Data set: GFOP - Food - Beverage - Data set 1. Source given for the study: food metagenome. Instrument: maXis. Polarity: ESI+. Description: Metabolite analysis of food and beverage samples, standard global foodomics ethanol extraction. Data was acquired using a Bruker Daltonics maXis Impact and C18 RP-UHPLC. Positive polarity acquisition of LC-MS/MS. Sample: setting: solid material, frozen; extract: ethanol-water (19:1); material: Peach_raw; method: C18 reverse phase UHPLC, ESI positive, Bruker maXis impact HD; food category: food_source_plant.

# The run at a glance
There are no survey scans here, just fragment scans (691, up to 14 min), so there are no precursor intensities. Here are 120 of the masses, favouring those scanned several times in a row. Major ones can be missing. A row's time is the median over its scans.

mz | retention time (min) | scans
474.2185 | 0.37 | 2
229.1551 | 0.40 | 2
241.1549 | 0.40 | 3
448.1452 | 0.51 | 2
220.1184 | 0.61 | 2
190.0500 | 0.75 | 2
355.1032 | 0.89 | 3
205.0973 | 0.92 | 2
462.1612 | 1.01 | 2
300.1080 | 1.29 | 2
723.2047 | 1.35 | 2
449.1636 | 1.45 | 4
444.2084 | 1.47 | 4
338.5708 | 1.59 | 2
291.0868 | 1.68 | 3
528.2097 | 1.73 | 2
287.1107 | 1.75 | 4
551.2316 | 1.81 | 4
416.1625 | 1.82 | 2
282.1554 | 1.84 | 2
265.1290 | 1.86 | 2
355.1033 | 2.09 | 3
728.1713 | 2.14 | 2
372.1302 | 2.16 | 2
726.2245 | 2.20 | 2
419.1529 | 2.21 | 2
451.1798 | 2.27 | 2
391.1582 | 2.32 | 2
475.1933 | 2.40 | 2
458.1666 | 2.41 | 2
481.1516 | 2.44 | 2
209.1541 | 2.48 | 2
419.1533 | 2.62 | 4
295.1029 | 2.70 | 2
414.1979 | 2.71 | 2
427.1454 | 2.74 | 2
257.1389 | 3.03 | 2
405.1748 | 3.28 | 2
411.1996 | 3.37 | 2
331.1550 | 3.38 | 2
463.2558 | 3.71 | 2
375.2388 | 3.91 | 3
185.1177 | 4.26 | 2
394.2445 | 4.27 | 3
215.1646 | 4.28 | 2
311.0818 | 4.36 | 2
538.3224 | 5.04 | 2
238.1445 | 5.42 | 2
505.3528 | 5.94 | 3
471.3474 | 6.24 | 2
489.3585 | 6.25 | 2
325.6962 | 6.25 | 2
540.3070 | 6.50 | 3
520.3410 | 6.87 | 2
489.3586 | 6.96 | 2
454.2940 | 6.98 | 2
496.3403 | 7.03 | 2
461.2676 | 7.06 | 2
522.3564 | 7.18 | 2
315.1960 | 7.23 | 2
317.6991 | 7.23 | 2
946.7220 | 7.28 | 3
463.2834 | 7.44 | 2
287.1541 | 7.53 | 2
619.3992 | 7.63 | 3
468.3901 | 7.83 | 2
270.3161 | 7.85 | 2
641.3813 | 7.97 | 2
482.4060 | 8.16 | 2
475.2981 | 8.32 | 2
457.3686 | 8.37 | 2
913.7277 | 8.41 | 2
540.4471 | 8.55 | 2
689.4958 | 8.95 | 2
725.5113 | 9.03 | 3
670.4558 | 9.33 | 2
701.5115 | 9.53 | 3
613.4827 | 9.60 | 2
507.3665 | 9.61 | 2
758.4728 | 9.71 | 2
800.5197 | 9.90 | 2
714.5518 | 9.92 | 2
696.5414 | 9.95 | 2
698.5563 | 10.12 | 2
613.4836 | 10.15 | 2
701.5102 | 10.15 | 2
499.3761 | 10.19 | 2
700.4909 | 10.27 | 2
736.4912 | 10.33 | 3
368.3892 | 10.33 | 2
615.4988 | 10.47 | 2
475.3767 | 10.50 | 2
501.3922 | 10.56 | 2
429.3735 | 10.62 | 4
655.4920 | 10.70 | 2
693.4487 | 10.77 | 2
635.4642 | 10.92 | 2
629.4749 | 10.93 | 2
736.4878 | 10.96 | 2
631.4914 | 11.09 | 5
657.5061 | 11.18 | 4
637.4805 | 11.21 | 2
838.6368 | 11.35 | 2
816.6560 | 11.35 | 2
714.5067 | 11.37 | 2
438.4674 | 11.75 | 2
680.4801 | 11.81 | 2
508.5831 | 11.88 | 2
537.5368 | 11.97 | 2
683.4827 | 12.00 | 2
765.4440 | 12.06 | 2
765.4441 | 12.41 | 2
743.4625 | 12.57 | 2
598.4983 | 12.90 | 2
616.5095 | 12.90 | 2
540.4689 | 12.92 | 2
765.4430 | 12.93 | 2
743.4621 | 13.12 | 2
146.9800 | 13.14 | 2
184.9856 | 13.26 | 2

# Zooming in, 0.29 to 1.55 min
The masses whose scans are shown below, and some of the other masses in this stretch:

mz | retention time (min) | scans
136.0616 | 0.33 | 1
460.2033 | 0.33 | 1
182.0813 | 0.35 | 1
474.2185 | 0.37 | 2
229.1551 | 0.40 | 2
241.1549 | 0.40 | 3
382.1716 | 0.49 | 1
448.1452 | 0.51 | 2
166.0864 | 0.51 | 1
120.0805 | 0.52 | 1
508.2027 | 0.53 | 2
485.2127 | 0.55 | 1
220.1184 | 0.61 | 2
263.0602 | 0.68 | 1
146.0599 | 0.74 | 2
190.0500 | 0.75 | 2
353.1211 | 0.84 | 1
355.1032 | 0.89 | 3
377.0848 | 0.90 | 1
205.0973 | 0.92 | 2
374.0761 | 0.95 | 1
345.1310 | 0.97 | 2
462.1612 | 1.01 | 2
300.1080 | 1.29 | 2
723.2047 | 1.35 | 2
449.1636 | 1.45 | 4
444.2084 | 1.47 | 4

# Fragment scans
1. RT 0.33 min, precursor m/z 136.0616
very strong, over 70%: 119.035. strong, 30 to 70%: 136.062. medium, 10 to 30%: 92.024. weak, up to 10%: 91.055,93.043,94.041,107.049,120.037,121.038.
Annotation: The ion is C5H6N5+. (p = 1.00). Likely class: Imidazopyrimidines.
Assigned peaks: 136.062 precursor; 119.035 C5H3N4+; 92.024 C4H2N3+

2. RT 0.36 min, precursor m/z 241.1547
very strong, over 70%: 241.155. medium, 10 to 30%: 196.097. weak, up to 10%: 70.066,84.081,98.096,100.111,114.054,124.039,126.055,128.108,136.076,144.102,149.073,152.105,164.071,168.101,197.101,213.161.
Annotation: The ion is C12H21N2O3+. (p = 0.95).
Assigned peaks: 241.155 precursor; 196.097 C10H14NO3+; 168.101 C9H14NO2+; 164.071 C9H10NO2+; 144.102 C7H14NO2+; 136.076 C8H10NO+; 128.108 C7H14NO+; 126.055 C6H8NO2+; 124.039 C6H6NO2+; 114.054 C5H8NO2+; 100.111 C6H14N+; 98.096 C6H12N+; 84.081 C5H10N+; 70.066 C4H8N+

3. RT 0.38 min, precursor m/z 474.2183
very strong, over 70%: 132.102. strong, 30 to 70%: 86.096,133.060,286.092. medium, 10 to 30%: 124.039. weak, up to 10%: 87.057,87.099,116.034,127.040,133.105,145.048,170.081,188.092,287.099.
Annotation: Ion formula probably C18H36NO13+. Another ion of the same compound would help confirm this. (p = 0.58).
Assigned peaks: 132.102 C6H14NO2+; 124.039 C6H6NO2+; 86.096 C5H12N+

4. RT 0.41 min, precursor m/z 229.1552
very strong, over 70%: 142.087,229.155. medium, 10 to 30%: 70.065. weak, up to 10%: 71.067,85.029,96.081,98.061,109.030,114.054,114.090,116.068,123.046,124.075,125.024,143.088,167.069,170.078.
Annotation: Tentatively Tmap, CC(C(=O)N1CCCC1C(=O)[O-])[N+](C)(C)C (C11H21N2O3, [M]+). (p = 0.68).
Assigned peaks: 229.155 precursor; 142.087 C7H12NO2+; 124.075 C7H10NO+; 114.054 C5H8NO2+; 96.081 C6H10N+; 70.065 C4H8N+
Chance of each structure: Tmap, CC(C(=O)N1CCCC1C(=O)[O-])[N+](C)(C)C as [M]+: 0.68; C[N+](C)(C)CCC(=O)N1CCCC1C(=O)O as [M]+ (in silico): 0.03; not listed: 0.29

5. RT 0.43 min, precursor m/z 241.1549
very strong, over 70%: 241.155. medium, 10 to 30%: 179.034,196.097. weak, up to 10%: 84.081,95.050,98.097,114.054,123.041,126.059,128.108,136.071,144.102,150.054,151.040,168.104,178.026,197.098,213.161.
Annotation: The ion is C12H21N2O3+. A better scan would help confirm this.

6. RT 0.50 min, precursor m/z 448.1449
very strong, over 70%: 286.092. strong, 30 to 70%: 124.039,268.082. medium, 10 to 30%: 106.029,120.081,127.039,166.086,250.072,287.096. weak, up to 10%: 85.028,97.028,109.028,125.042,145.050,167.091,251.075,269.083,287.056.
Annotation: Ion C18H26NO12+, likely [M+H]+ of C18H25NO12; structure open. (p = 0.98).
Assigned peaks: 287.056 C15H11O6+; 286.092 C12H16NO7+; 268.082 C12H14NO6+; 250.072 C12H12NO5+; 166.086 C9H12NO2+; 127.039 C6H7O3+; 124.039 C6H6NO2+; 120.081 C8H10N+; 109.028 C6H5O2+; 106.029 C6H4NO+
Chance of each structure for C18H25NO12 [M+H]+: O=C(OCC1OC(OC2(CO)OC(CO)C(O)C2O)C(O)C(O)C1O)c1cccnc1 (in silico): 0.16; O=C(OCC1OC(OC2OC(CO)C(O)C(O)C2O)C(O)C(O)C1O)c1cccnc1 (in silico): 0.05; not listed: 0.79

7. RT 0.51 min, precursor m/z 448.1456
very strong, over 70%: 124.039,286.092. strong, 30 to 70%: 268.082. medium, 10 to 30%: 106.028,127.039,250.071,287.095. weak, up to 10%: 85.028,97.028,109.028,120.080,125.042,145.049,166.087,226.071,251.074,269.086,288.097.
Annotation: Ion C18H26NO12+, likely [M+H]+ of C18H25NO12; structure open. (p = 0.99).
Assigned peaks: 286.092 C12H16NO7+; 268.082 C12H14NO6+; 250.071 C12H12NO5+; 145.049 C6H9O4+; 127.039 C6H7O3+; 124.039 C6H6NO2+; 109.028 C6H5O2+; 106.028 C6H4NO+; 85.028 C4H5O2+
Chance of each structure for C18H25NO12 [M+H]+: O=C(OCC1OC(OC2(CO)OC(CO)C(O)C2O)C(O)C(O)C1O)c1cccnc1 (in silico): 0.16; O=C(OCC1OC(OC2OC(CO)C(O)C(O)C2O)C(O)C(O)C1O)c1cccnc1 (in silico): 0.05; not listed: 0.79

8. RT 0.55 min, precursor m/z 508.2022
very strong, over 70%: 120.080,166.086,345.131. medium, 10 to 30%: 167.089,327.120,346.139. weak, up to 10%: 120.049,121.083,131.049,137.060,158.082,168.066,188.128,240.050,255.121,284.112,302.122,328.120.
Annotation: By mass alone: 120.080 C8H10N+. Formula candidates: C25H34NO8S+ 0.09. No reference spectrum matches.

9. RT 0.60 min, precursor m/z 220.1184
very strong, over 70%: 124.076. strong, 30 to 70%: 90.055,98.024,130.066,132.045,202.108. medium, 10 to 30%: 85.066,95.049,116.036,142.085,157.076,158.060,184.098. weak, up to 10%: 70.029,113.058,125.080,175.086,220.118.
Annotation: [M+H]+ of C9H17NO5, probably pantothenic acid, CC(C)(CO)C(O)C(=O)NCCC(=O)O. (p = 0.81). Likely class: Organooxygen compounds.
Assigned peaks: 220.118 precursor; 202.108 C9H16NO4+; 132.045 C8H6NO+; 130.066 C9H8N+; 124.076 C7H10NO+; 98.024 C4H4NO2+; 95.049 C6H7O+; 90.055 C3H8NO2+; 85.066 C5H9O+; 70.029 C3H4NO+
Chance of each structure for C9H17NO5 [M+H]+: pantothenic acid, CC(C)(CO)C(O)C(=O)NCCC(=O)O: 0.81; 3-[(3,5-dihydroxy-3-methylpentanoyl)amino]propanoic acid, CC(O)(CCO)CC(=O)NCCC(=O)O: 0.03; not listed: 0.16

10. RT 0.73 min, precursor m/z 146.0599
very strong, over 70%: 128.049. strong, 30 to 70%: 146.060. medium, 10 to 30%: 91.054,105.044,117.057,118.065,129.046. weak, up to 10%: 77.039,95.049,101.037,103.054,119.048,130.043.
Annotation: The ion is C9H8NO+. (p = 1.00).
Assigned peaks: 146.060 precursor; 128.049 C9H6N+; 118.065 C8H8N+; 117.057 C8H7N+•; 103.054 C8H7+; 91.054 C7H7+; 77.039 C6H5+

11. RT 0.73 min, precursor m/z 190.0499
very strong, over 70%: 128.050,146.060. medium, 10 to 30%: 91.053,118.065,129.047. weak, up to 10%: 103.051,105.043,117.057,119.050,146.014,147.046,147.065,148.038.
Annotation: The ion is C10H8NO3+. (p = 1.00).
Assigned peaks: 146.060 C9H8NO+; 128.050 C9H6N+; 118.065 C8H8N+
Chance of each structure: 2-hydroxyquinolin-1-ium-1-carboxylic acid, O=C(O)[n+]1c(O)ccc2ccccc21 as [M+H]+: 0.23; quinolin-8-yl hydrogen carbonate, O=C(O)Oc1cccc2cccnc12 as [M+H]+: 0.13; 1-oxoisoquinoline-2-carboxylic acid, O=C(O)n1ccc2ccccc2c1=O as [M+H]+: 0.10; 4-oxoquinoline-1-carboxylic acid, O=C(O)n1ccc(=O)c2ccccc21 as [M+H]+: 0.07; not listed: 0.47

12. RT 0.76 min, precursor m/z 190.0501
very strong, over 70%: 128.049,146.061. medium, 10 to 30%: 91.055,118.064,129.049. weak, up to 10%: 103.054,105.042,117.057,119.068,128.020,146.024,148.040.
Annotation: The ion is C10H8NO3+. (p = 1.00).
Assigned peaks: 148.040 C8H6NO2+; 146.061 C9H8NO+; 128.049 C9H6N+; 118.064 C8H8N+; 103.054 C8H7+; 91.055 C7H7+
Chance of each structure: 2-hydroxyquinolin-1-ium-1-carboxylic acid, O=C(O)[n+]1c(O)ccc2ccccc21 as [M+H]+: 0.23; quinolin-8-yl hydrogen carbonate, O=C(O)Oc1cccc2cccnc12 as [M+H]+: 0.13; 1-oxoisoquinoline-2-carboxylic acid, O=C(O)n1ccc2ccccc2c1=O as [M+H]+: 0.10; 4-oxoquinoline-1-carboxylic acid, O=C(O)n1ccc(=O)c2ccccc21 as [M+H]+: 0.07; not listed: 0.47

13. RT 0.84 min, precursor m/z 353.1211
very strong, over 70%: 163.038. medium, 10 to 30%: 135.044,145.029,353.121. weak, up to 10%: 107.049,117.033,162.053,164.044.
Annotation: Formula candidates: C15H22NaO8+ 0.42. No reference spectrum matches.

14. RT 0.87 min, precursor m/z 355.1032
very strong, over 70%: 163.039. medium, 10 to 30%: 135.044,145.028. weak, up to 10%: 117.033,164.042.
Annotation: [M+H]+ of Chlorogenic Acid (C16H18O9); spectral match. C1(O)(C(=O)O)CC(O)C(O)C(OC(=O)C=Cc2ccc(O)c(O)c2)C1 The isomer Cryptochlorogenic acid (O=C(C=Cc1ccc(O)c(O)c1)OC1C(O)CC(O)(C(=O)O)CC1O) fits about as well.
Assigned peaks: 163.039 C9H7O3+; 145.028 C9H5O2+; 135.044 C8H7O2+; 117.033 C8H5O+

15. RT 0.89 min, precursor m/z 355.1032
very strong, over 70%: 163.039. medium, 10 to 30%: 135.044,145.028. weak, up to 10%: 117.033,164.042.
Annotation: Level 2: Chlorogenic Acid | C16H18O9 | [M+H]+ | O=C(C=Cc1ccc(O)c(O)c1)OC1CC(O)(C(=O)O)CC(O)C1O Could also be Cryptochlorogenic acid (O=C(C=Cc1ccc(O)c(O)c1)OC1C(O)CC(O)(C(=O)O)CC1O).
Assigned peaks: 163.039 C9H7O3+; 145.028 C9H5O2+; 135.044 C8H7O2+; 117.033 C8H5O+

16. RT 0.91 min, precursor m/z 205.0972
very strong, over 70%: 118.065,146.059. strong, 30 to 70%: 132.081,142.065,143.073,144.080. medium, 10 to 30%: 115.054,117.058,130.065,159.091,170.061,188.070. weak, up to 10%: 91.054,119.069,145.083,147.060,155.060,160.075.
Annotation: [M+H]+, C11H12N2O2, c12ccccc1[nH]cc2CC(N)C(=O)O, Tryptophan [level 2].
Assigned peaks: 188.070 C11H10NO2+; 170.061 C11H8NO+; 159.091 C10H11N2+ tryptophan immonium; 146.059 C9H8NO+; 144.080 C10H10N+; 143.073 C10H9N+•; 142.065 C10H8N+; 132.081 C9H10N+ (piece *Cc1c[nH]c2ccccc12); 130.065 C9H8N+ indolylmethyl (quinolinium); 118.065 C8H8N+ (piece *c1c[nH]c2ccccc12); 117.058 C8H7N+•; 115.054 C9H7+; 91.054 C7H7+

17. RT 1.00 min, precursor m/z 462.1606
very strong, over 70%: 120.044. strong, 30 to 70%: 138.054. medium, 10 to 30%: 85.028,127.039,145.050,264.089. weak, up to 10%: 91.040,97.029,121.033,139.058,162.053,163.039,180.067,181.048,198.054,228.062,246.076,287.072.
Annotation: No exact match. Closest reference: a known compound, O=C(OC1C(CO)OC(OC2C(CO)OC(O)(CO)C2O)C(O)C1O)c1ccccc1Nc1ccccc1 ([M+H]+ 538.1919), shifted by -76.0313 (-C6H4). (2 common, 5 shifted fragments) Ion C19H28NO12+, neutral C19H27NO12. The scaffold is a hypothesis.
Assigned peaks: 145.050 C6H9O4+; 138.054 C7H8NO2+; 127.039 C6H7O3+; 120.044 C7H6NO+; 91.040 C3H7O3+

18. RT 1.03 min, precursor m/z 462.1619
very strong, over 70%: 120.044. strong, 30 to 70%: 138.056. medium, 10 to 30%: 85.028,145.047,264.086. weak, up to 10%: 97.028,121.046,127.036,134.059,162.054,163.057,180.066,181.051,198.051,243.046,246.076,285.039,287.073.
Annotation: Precursor loses C12H20O10 to 138.056. By mass alone: 85.028 C4H5O2+. No formula scored well. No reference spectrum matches.

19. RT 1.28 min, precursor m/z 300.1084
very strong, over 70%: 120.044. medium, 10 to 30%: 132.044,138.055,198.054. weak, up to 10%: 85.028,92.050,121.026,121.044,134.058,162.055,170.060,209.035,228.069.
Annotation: The ion is C13H18NO7+. (p = 0.99).
Assigned peaks: 198.054 C12H8NO2+; 162.055 C9H8NO2+; 138.055 C7H8NO2+; 132.044 C8H6NO+; 120.044 C7H6NO+; 92.050 C6H6N+; 85.028 C4H5O2+

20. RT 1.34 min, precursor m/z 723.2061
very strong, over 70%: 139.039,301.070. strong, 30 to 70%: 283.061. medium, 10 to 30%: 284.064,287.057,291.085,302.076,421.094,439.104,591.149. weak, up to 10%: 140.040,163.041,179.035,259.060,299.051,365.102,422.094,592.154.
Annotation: Formula candidates: C23H39N4O22+ 0.15. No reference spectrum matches.

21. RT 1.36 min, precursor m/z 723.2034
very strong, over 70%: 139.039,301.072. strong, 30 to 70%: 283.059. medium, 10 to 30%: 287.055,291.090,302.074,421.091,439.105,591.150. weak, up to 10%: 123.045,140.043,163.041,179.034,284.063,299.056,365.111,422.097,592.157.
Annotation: Formula candidates: C35H35N2O15+ 0.20. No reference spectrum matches.

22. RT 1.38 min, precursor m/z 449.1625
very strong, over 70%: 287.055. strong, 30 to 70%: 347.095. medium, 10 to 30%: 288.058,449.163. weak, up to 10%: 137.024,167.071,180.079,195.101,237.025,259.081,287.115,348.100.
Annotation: Ion C17H30NaO12+, likely [M+Na]+ of C17H30O12; structure open. Some main peaks are unassigned, so the spectrum may be mixed.

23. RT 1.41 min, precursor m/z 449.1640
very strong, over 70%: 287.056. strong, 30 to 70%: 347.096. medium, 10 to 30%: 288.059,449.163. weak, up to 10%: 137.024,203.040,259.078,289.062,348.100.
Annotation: Ion C17H30NaO12+, likely [M+Na]+ of C17H30O12; structure open. Some main peaks are unassigned, so the spectrum may be mixed.

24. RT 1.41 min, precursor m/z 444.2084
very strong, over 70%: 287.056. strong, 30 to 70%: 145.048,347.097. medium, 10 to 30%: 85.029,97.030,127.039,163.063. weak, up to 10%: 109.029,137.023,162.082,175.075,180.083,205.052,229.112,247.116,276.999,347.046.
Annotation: Appears at about the same time as scan 22, and the two masses fit one molecule, C17H30O12, as [M+Na]+ there and [M+NH4]+ here. That would make the ion C17H34NO12+.

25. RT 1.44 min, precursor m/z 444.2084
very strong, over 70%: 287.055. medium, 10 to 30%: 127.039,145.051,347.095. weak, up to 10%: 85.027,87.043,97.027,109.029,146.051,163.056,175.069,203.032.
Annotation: Appears at about the same time as scan 22, and together they fit one molecule, C17H30O12, as [M+Na]+ there and [M+NH4]+ here. So this ion is probably C17H34NO12+.

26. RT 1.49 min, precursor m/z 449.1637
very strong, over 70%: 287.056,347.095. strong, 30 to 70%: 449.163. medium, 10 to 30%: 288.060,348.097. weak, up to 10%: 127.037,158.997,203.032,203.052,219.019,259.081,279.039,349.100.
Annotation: Ion C17H30NaO12+, likely [M+Na]+ of C17H30O12; structure open.

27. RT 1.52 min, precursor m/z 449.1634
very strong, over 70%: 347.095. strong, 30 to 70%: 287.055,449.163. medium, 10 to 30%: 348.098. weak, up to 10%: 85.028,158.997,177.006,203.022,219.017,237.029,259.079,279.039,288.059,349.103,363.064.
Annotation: Ion C17H30NaO12+, likely [M+Na]+ of C17H30O12; structure open. A better scan would help confirm this. (p = 0.80).
Assigned peaks: 449.163 precursor; 347.095 C12H20NaO10+
Chance of each structure for C17H30O12 [M+Na]+: CCC(C)C(=O)OC1OC(COC2OC(CO)C(O)C(O)C2O)C(O)C(O)C1O: 0.14; CC(C)CC(=O)OC1OC(COC2OC(CO)C(O)C(O)C2O)C(O)C(O)C1O: 0.11; not listed: 0.75

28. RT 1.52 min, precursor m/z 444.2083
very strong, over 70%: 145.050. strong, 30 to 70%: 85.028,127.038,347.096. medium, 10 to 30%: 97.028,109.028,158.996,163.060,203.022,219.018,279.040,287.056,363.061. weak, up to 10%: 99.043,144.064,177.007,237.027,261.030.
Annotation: Appears at about the same time as scan 22, and together they fit one molecule, C17H30O12, as [M+Na]+ there and [M+NH4]+ here. The ion is then C17H34NO12+.
Assigned peaks: 163.060 C6H11O5+; 145.050 C6H9O4+; 127.038 C6H7O3+; 109.028 C6H5O2+; 99.043 C5H7O2+; 97.028 C5H5O2+; 85.028 C4H5O2+

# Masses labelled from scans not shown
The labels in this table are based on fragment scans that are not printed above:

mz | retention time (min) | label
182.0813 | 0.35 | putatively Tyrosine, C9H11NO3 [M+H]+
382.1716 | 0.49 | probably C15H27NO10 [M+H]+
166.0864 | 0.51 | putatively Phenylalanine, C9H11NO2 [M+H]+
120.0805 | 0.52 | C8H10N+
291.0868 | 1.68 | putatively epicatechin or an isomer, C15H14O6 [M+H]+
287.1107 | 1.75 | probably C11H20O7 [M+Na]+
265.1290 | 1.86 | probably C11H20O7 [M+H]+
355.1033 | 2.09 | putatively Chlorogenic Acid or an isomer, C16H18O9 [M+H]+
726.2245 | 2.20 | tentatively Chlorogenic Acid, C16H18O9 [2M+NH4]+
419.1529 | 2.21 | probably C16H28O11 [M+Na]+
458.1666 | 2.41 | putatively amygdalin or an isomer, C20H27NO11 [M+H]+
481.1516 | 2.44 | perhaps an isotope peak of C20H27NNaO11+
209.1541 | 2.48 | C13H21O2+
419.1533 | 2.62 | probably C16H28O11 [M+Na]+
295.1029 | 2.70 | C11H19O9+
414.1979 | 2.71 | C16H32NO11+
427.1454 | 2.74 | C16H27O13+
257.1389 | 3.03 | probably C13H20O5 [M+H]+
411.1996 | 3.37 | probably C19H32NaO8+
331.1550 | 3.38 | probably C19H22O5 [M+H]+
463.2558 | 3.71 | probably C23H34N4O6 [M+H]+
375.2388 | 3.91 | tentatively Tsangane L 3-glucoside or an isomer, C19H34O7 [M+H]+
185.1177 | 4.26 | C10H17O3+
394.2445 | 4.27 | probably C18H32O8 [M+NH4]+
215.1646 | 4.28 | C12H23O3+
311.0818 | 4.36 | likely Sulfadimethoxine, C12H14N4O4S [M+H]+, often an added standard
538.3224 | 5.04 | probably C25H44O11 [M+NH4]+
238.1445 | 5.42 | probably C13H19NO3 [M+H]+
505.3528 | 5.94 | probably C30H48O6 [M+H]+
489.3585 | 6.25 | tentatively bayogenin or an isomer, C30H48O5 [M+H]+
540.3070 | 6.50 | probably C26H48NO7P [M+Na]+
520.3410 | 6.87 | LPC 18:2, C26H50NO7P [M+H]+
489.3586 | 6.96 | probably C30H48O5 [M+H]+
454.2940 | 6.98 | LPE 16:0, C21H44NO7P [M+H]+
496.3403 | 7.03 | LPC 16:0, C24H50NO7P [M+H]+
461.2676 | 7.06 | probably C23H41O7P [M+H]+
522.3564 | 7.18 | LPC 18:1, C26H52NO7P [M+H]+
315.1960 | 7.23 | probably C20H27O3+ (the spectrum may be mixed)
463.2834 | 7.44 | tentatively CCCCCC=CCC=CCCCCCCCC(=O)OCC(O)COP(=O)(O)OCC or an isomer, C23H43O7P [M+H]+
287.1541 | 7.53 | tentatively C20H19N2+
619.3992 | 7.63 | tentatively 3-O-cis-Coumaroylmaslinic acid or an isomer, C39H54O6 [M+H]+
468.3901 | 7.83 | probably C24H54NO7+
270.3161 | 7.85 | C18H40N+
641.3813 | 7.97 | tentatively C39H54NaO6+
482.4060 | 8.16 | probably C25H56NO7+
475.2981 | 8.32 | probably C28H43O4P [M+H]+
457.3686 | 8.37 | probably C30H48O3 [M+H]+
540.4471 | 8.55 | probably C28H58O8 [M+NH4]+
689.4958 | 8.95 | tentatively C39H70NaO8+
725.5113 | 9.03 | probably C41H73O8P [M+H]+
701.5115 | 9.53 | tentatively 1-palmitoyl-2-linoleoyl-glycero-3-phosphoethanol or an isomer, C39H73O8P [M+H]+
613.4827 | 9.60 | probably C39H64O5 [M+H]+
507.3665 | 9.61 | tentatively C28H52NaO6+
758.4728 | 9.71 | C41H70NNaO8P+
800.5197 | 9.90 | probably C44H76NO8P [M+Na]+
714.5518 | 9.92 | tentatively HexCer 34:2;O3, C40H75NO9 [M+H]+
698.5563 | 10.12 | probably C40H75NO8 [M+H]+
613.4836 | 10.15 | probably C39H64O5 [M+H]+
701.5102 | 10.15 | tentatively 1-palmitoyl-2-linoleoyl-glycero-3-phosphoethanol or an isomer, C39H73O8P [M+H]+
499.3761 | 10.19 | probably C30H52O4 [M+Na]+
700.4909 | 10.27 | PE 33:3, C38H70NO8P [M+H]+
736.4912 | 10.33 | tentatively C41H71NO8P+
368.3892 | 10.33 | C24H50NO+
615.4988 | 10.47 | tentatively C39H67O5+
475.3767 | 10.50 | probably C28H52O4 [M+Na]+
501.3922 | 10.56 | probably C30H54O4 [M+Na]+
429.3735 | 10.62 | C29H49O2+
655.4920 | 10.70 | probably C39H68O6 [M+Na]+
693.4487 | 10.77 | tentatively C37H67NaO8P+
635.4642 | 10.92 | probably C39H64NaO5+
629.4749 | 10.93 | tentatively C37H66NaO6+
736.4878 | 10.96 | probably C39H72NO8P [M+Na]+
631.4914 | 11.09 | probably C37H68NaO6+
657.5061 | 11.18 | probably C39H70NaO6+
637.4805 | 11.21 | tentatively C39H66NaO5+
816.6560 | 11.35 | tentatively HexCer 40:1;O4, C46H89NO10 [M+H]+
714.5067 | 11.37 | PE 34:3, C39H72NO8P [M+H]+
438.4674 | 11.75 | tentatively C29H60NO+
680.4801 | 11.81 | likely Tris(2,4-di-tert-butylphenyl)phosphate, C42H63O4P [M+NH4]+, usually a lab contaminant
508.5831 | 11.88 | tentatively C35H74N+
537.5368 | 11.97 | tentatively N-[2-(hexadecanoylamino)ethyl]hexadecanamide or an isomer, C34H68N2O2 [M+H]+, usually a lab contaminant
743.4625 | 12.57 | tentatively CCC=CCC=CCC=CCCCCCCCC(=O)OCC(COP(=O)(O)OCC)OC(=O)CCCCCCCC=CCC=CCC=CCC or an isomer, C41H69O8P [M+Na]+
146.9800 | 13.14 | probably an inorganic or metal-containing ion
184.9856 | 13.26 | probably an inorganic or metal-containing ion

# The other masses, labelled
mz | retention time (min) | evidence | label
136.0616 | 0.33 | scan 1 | C5H6N5+
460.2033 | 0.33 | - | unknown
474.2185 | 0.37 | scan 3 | tentatively C18H36NO13+
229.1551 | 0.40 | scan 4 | tentatively Tmap, C11H21N2O3 [M]+
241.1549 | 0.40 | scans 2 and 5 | C12H21N2O3+
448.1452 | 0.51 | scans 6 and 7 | probably C18H25NO12 [M+H]+
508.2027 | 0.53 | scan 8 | unknown
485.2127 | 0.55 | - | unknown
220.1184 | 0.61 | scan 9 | likely pantothenic acid, C9H17NO5 [M+H]+
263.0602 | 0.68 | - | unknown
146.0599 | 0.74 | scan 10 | C9H8NO+
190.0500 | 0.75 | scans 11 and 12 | C10H8NO3+
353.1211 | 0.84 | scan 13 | unknown
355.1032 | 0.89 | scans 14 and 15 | putatively Chlorogenic Acid or an isomer, C16H18O9 [M+H]+
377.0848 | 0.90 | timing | probably [M+Na]+ of the molecule that gives 355.1032 (putatively Chlorogenic Acid or an isomer)
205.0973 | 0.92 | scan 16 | putatively Tryptophan, C11H12N2O2 [M+H]+
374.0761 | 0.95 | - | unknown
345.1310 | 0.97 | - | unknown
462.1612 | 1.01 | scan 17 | probably C19H27NO12 [M+H]+
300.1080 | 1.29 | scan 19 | C13H18NO7+
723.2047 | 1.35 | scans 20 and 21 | unknown
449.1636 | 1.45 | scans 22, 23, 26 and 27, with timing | probably [M+Na]+ of the molecule that gives 444.2084 (C17H30O12)
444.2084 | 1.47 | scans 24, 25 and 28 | probably C17H30O12 [M+NH4]+
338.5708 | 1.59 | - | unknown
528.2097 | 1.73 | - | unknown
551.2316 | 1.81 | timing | probably [2M+Na]+ of the molecule that gives 265.1290 (C11H20O7)
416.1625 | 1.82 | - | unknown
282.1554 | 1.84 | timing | probably [M+NH4]+ of the molecule that gives 265.1290 (C11H20O7)
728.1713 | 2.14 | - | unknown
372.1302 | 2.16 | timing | probably [M+NH4]+ of the molecule that gives 355.1033 (putatively Chlorogenic Acid or an isomer)
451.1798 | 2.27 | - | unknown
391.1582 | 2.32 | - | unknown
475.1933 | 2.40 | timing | probably [M+NH4]+ of the molecule that gives 458.1666 (putatively amygdalin or an isomer)
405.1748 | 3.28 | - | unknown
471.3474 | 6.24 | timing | probably [M+H-H2O]+ of the molecule that gives 489.3585 (tentatively bayogenin or an isomer)
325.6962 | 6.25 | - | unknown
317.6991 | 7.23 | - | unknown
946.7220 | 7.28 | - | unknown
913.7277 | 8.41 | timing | probably [2M+H]+ of the molecule that gives 457.3686 (C30H48O3)
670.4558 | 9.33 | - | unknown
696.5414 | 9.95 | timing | probably [M+H-H2O]+ of the molecule that gives 714.5518 (tentatively HexCer 34:2;O3)
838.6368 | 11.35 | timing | probably [M+Na]+ of the molecule that gives 816.6560 (tentatively HexCer 40:1;O4)
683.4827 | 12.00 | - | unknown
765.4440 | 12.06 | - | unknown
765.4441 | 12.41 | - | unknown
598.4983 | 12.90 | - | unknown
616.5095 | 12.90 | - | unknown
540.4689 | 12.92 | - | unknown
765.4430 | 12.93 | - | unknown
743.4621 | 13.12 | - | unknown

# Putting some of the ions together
- At 0.89 min, 2 masses probably come from one molecule, putatively Chlorogenic Acid or an isomer (C16H18O9): 355.1032 [M+H]+ and 377.0848 [M+Na]+.
- At 1.47 min, 2 masses probably come from one molecule, C17H30O12: 444.2084 [M+NH4]+ and 449.1636 [M+Na]+.
- At 1.86 min, 3 masses probably come from one molecule, C11H20O7: 265.1290 [M+H]+, 282.1554 [M+NH4]+ and 551.2316 [2M+Na]+.
- At 2.09 min, 2 masses probably come from one molecule, putatively Chlorogenic Acid or an isomer (C16H18O9): 355.1033 [M+H]+ and 372.1302 [M+NH4]+.
- At 2.41 min, 2 masses probably come from one molecule, putatively amygdalin or an isomer (C20H27NO11): 458.1666 [M+H]+ and 475.1933 [M+NH4]+.
- At 6.25 min, 2 masses probably come from one molecule, tentatively bayogenin or an isomer (C30H48O5): 489.3585 [M+H]+ and 471.3474 [M+H-H2O]+.
- At 8.37 min, 2 masses probably come from one molecule, C30H48O3: 457.3686 [M+H]+ and 913.7277 [2M+H]+.
- At 9.92 min, 2 masses probably come from one molecule, tentatively HexCer 34:2;O3 (C40H75NO9): 714.5518 [M+H]+ and 696.5414 [M+H-H2O]+.
- At 11.35 min, 2 masses probably come from one molecule, tentatively HexCer 40:1;O4 (C46H89NO10): 816.6560 [M+H]+ and 838.6368 [M+Na]+.